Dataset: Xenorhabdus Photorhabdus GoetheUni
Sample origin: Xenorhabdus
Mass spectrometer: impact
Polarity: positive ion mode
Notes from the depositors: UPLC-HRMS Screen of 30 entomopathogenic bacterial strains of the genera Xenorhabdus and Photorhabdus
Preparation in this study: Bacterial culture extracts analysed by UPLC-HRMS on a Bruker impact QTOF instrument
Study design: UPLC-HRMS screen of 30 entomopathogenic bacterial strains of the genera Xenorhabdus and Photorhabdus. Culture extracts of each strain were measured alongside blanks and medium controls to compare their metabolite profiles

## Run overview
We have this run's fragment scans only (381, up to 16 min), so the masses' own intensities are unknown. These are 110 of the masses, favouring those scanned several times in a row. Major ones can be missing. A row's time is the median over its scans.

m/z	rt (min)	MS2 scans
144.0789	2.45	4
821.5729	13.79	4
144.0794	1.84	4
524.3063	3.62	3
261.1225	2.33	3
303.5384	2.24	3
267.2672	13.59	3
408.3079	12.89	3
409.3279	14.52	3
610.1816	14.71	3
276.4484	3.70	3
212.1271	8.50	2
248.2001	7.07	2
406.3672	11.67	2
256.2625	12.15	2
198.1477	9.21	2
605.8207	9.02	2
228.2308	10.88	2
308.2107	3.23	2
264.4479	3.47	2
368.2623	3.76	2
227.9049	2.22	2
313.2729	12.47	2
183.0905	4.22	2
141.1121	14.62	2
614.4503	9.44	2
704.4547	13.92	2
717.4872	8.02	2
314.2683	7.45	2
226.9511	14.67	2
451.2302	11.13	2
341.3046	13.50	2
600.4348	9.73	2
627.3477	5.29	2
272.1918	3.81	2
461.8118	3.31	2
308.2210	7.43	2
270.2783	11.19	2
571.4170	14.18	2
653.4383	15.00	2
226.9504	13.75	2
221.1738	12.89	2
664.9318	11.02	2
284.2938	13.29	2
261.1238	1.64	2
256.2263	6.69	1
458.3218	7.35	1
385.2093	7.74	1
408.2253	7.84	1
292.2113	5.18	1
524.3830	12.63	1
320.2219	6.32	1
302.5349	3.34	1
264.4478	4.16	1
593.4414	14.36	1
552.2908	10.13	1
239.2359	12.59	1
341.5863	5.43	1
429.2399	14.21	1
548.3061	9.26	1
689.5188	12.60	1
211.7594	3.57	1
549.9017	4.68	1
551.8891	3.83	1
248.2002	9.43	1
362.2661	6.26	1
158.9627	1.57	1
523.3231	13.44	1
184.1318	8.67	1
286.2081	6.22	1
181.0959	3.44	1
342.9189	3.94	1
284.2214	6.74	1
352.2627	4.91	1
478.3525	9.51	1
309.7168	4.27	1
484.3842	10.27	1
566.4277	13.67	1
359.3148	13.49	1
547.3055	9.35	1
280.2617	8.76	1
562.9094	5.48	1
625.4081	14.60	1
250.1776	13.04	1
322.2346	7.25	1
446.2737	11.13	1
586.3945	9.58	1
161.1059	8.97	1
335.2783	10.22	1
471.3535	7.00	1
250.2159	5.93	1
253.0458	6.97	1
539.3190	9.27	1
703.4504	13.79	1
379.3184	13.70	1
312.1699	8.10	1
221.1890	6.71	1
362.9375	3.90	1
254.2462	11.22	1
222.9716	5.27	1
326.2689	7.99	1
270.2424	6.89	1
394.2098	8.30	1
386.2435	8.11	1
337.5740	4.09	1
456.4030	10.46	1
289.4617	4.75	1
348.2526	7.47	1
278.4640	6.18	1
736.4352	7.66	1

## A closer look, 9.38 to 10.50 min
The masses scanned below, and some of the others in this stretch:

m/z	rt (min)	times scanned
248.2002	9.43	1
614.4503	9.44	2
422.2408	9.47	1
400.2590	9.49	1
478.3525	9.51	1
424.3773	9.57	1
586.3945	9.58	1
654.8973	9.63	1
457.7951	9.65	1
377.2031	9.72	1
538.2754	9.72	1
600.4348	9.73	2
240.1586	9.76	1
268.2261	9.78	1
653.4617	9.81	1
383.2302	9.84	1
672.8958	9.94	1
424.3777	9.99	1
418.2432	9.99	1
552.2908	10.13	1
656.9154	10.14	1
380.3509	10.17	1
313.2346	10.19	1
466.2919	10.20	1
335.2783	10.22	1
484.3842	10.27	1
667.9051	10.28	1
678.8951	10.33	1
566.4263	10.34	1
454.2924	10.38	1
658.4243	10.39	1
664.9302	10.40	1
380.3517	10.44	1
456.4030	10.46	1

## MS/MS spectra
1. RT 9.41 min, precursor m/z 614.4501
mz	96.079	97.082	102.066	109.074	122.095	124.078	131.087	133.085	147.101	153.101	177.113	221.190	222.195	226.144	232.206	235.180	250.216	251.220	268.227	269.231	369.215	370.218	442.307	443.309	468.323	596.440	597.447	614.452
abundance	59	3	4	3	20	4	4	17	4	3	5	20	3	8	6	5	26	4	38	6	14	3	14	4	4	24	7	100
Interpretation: Tentative formulas, best first: C41H60NO3+ 0.59; C36H60N3O5+ 0.34. Assuming C41H60NO3+: peaks explained: 596.440 C41H58NO2+, 468.323 C33H42NO+, 442.307 C31H40NO+, 369.215 C27H29O+, 268.227 C16H30NO2+, 250.216 C16H28NO+, 232.206 C16H26N+, 226.144 C12H20NO3+, 221.190 C15H25O+, 147.101 C7H15O3+, 122.095 C8H12N+, 96.079 C6H10N+. Losses from the precursor: H2O to 596.440.

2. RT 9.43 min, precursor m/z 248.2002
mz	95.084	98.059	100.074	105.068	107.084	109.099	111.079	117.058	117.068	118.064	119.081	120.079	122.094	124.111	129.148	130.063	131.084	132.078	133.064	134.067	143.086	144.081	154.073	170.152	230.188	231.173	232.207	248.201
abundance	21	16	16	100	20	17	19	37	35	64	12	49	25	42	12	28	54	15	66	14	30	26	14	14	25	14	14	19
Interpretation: Likely formula C16H25NO ([M+H]+, ion C16H26NO+). (p = 0.73).
Peak assignments:
- 95.084 C7H11+
- 98.059 C5H8NO+
- 100.074 C5H10NO+
- 105.068 C8H9+
- 107.084 C8H11+
- 109.099 C8H13+
- 111.079 C7H11O+
- 117.068 C9H9+
- 118.064 C8H8N+
- 120.079 C8H10N+
- 122.094 C8H12N+
- 124.111 C8H14N+
- 130.063 C9H8N+
- 131.084 C10H11+
- 132.078 C9H10N+
- 133.064 C9H9O+
- 170.152 C10H20NO+ loss of C6H6
- 230.188 C16H24N+ loss of H2O
- 231.173 C16H23O+ loss of NH3
- 248.201 C16H26NO+ (precursor)

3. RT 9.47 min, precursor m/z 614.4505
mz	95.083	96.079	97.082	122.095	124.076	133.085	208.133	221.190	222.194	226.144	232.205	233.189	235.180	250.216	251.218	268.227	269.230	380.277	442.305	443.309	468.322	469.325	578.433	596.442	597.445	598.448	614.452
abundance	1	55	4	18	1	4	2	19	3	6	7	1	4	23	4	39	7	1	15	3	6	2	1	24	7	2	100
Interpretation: Tentative formulas, best first: C34H65NO6P+ 0.74; C36H60N3O5+ 0.25. If right, neutral C34H64NO6P, [M+H]+. Assuming C34H65NO6P+: assigned product ions: 596.442 C34H63NO5P+, 468.322 C26H47NO4P+, 442.305 C24H45NO4P+, 268.227 C16H30NO2+, 250.216 C16H28NO+, 232.205 C16H26N+, 226.144 C12H20NO3+, 221.190 C15H25O+, 122.095 C8H12N+, 96.079 C6H10N+. Losses from the precursor: H2O to 596.442.

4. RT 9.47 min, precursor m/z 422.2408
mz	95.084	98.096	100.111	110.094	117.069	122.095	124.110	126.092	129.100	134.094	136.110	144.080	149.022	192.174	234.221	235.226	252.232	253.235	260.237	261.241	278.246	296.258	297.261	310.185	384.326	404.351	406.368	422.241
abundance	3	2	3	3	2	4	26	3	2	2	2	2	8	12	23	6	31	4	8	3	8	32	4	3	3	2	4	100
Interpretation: Tentative formulas, best first: C19H36NO9+ 0.09. By mass alone: 100.111 C6H14N+, 98.096 C6H12N+.

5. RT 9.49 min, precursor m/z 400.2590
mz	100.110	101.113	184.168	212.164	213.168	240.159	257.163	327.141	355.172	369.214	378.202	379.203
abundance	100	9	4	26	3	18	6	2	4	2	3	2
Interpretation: Tentative formulas, best first: C21H39NO4P+ 0.40. By mass alone: 100.110 C6H14N+.

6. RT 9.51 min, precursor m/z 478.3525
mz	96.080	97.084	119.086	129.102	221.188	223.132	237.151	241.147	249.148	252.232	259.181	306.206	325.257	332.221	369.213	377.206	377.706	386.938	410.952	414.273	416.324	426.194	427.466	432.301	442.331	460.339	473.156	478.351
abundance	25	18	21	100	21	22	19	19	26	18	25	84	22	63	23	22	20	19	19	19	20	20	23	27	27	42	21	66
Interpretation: Losses from the precursor: H2O to 460.339, 2 H2O to 442.331.

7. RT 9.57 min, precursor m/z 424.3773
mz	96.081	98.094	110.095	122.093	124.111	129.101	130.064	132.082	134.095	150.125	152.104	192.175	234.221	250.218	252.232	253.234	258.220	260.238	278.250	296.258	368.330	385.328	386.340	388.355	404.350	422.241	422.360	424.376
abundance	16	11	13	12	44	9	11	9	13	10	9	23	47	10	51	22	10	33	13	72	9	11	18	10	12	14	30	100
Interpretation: Ion formula probably C26H50NO3+. (p = 0.70).
Peak assignments:
- 96.081 C6H10N+
- 98.094 C6H12N+
- 110.095 C7H12N+
- 124.111 C8H14N+
- 130.064 C9H8N+
- 134.095 C9H12N+
- 150.125 C10H16N+
- 152.104 C9H14NO+
- 192.175 C13H22N+
- 234.221 C16H28N+
- 252.232 C16H30NO+
- 296.258 C18H34NO2+
- 388.355 C26H46NO+ loss of 2 H2O
- 424.376 C26H50NO3+ (precursor)

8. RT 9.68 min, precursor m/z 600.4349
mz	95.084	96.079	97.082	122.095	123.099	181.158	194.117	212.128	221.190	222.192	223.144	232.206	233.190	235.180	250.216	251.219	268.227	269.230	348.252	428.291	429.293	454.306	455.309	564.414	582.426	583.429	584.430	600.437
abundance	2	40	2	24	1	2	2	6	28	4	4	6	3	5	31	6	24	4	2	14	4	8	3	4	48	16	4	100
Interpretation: Tentative formulas, best first: C35H58N3O5+ 0.43. Losses from the precursor: H2O to 582.426.

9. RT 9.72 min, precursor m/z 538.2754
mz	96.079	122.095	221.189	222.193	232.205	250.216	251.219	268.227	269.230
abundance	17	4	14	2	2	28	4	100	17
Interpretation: Tentative formulas, best first: C29H41NNaO7+ 0.18.

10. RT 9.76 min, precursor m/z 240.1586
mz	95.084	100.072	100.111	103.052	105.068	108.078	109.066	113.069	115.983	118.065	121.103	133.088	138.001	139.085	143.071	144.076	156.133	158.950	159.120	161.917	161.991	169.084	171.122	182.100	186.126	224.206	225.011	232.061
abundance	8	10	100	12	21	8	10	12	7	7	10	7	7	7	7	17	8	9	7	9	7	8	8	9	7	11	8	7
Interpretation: Tentative formulas, best first: C13H22NO3+ 0.52. Assuming C13H22NO3+: peaks explained: 186.126 C13H16N+, 169.084 C9H13O3+, 118.065 C8H8N+, 108.078 C7H10N+, 105.068 C8H9+, 103.052 C8H7+, 100.111 C6H14N+, 95.084 C7H11+.

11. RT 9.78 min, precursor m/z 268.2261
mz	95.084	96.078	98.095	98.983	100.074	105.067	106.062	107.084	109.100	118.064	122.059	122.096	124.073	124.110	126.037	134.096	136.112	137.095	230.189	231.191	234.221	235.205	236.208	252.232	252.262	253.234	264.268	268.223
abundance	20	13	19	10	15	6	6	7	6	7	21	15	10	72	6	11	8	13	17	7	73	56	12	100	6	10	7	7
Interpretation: The ion is C16H30NO2+.

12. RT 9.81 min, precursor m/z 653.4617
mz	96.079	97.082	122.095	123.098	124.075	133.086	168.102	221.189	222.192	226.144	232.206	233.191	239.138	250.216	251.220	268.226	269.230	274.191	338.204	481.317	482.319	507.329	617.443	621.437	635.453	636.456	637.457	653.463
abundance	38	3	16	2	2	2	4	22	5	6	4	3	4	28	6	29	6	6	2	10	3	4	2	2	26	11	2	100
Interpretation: Tentative formulas, best first: C43H61N2O3+ 0.33; C38H61N4O5+ 0.14. Losses from the precursor: H2O to 635.453.

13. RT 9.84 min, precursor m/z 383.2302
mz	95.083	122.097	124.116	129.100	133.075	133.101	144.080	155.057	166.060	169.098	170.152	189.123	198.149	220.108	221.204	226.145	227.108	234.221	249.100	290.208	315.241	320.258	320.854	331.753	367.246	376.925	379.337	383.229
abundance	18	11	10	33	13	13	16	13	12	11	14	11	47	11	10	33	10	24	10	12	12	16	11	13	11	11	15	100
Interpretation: Ion formula probably C17H35O9+. The call may need more than this one scan. Much of the strong signal is not assigned to this ion.

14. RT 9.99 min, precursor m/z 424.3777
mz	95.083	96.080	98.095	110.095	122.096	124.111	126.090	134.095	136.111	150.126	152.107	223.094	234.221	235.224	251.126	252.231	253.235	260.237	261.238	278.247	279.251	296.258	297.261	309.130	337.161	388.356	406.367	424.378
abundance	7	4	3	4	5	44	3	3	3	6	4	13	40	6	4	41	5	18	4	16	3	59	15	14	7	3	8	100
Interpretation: The ion is C26H50NO3+. (p = 0.92).
Peak assignments:
- 95.083 C7H11+
- 96.080 C6H10N+
- 98.095 C6H12N+
- 110.095 C7H12N+
- 122.096 C8H12N+
- 124.111 C8H14N+
- 126.090 C7H12NO+
- 134.095 C9H12N+
- 136.111 C9H14N+
- 150.126 C10H16N+
- 152.107 C9H14NO+
- 234.221 C16H28N+
- 252.231 C16H30NO+
- 278.247 C18H32NO+
- 296.258 C18H34NO2+
- 388.356 C26H46NO+ loss of 2 H2O
- 406.367 C26H48NO2+ loss of H2O
- 424.378 C26H50NO3+ (precursor)

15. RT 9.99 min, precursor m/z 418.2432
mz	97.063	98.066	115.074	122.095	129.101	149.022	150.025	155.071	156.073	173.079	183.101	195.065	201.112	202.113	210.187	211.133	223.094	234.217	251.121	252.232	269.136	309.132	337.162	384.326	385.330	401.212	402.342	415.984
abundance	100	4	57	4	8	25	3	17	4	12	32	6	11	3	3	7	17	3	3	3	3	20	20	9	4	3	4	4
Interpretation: Likely formula C20H32O8 ([M+NH4]+, ion C20H36NO8+). Another ion of the same compound would help confirm this. (p = 0.82).
Peak assignments:
- 97.063 C6H9O+
- 115.074 C6H11O2+
- 149.022 C8H5O3+
- 155.071 C8H11O3+
- 173.079 C8H13O4+
- 183.101 C10H15O3+
- 195.065 C10H11O4+
- 201.112 C10H17O4+
- 211.133 C12H19O3+
- 223.094 C12H15O4+
- 337.162 C18H25O6+

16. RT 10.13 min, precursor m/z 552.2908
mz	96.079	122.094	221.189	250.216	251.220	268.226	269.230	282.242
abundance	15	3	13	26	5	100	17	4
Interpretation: Tentative formulas, best first: C25H47NO10P+ 0.12; C30H43NNaO7+ 0.08.

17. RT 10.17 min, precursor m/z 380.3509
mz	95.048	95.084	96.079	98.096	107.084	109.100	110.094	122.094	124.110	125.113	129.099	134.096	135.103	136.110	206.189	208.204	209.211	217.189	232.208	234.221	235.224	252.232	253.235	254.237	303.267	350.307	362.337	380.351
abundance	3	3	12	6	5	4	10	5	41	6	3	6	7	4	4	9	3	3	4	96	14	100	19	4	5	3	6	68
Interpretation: Ion formula probably C24H46NO2+. (p = 0.79).
Peak assignments:
- 96.079 C6H10N+
- 98.096 C6H12N+
- 107.084 C8H11+
- 110.094 C7H12N+
- 122.094 C8H12N+
- 124.110 C8H14N+
- 134.096 C9H12N+
- 208.204 C14H26N+
- 234.221 C16H28N+
- 252.232 C16H30NO+
- 303.267 C21H35O+
- 362.337 C24H44NO+ loss of H2O
- 380.351 C24H46NO2+ (precursor)

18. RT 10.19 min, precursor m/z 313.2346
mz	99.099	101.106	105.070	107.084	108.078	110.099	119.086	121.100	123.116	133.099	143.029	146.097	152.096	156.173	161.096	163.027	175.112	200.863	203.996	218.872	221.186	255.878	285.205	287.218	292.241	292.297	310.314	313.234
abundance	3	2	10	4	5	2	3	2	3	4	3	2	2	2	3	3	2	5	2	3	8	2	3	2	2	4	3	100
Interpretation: Losses from the precursor: C2H4 to 285.205. By mass alone: 156.173 C10H22N+, 123.116 C9H15+, 101.106 C5H13N2+.

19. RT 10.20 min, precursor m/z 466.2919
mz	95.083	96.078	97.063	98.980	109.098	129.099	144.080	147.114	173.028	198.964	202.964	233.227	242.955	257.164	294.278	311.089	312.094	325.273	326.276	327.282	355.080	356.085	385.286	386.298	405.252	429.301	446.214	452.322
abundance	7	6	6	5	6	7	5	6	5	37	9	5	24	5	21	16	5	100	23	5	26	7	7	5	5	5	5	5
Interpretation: Lipid: LPE 17:1 (C22H44NO7P, [M+H]+). Double-bond position and branching are not determined.
Peak assignments:
- 95.083 C7H11+
- 96.078 C6H10N+
- 97.063 C6H9O+
- 144.080 C10H10N+
- 147.114 C11H15+
- 294.278 C19H36NO+
- 325.273 C20H37O3+

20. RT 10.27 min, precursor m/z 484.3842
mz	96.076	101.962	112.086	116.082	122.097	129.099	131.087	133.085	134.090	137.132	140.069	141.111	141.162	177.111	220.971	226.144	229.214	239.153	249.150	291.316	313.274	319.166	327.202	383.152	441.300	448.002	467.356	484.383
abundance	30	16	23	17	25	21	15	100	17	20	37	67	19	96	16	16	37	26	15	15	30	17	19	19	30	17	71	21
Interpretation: Ion formula probably C24H54NO8+. This scan alone may not settle the call.

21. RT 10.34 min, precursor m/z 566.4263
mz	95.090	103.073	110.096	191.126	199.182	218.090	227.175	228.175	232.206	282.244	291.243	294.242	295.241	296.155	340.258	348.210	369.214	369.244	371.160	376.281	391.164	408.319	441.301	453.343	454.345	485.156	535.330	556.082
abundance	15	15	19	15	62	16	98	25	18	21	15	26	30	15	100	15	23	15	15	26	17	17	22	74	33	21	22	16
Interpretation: Ion formula probably C30H56N5O5+. (p = 0.57).
Candidates for C30H55N5O5 [M+H]+, with the chance of each:
- CC(C)CC1NC(=O)C(CC(C)C)NC(=O)C(CC(C)C)NC(=O)C(CC(C)C)NC(=O)C(CC(C)C)NC1=O (0.20)
- Viscumamide, CCC(C)C1NC(=O)C(CC(C)C)NC(=O)C(C(C)CC)NC(=O)C(CC(C)C)NC(=O)C(CC(C)C)NC1=O (0.14)
- Clavatustide C, CCC(C)C1NC(=O)C(CC(C)C)NC(=O)C(CC(C)C)NC(=O)C(CC(C)C)NC(=O)C(C(C)CC)NC1=O (0.08)
- Cyclo-(L-Ile-Leu-Leu-Leu-Leu), CCC(C)C1NC(=O)C(CC(C)C)NC(=O)C(CC(C)C)NC(=O)C(CC(C)C)NC(=O)C(CC(C)C)NC1=O (0.07)
- something else (0.51)
Peak assignments:
- 103.073 C5H11O2+
- 110.096 C7H12N+
- 218.090 C11H12N3O2+
- 232.206 C16H26N+
- 291.243 C18H31N2O+
- 294.242 C18H32NO2+
- 295.241 C22H31+
- 296.155 C14H22N3O4+
- 340.258 C18H34N3O3+
- 348.210 C20H30NO4+
- 369.244 C18H33N4O4+
- 441.301 C22H41N4O5+

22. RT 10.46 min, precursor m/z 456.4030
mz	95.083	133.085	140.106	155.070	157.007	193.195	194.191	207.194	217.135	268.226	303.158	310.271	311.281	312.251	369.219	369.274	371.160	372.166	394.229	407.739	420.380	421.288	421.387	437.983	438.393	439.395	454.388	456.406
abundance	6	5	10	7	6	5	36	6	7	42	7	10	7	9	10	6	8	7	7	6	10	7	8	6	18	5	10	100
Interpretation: Losses from the precursor: H2O to 438.393, 2 H2O to 420.380.

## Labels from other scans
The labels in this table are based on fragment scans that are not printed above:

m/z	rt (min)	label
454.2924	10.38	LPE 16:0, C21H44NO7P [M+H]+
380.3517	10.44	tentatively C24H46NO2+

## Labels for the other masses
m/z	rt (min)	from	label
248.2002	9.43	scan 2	probably C16H25NO [M+H]+
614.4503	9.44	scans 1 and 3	unassigned
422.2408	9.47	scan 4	unassigned
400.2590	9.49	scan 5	unassigned
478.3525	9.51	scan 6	unassigned
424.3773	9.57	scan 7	tentatively C26H50NO3+
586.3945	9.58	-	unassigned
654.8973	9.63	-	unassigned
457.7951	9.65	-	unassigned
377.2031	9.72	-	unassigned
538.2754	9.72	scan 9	unassigned
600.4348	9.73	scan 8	unassigned
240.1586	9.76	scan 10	unassigned
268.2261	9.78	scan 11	probably C16H30NO2+
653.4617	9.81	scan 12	unassigned
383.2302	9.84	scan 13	tentatively C17H35O9+ (the spectrum may be mixed)
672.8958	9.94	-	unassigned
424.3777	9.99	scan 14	C26H50NO3+
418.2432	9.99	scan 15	probably C20H32O8 [M+NH4]+
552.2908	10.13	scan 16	unassigned
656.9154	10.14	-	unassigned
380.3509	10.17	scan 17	tentatively C24H46NO2+
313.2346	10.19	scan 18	unassigned
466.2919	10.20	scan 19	LPE 17:1, C22H44NO7P [M+H]+
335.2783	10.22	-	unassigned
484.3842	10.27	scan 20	tentatively C24H54NO8+
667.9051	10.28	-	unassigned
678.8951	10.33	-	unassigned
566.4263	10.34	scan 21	tentatively C30H56N5O5+
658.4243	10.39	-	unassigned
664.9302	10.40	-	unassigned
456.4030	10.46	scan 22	unassigned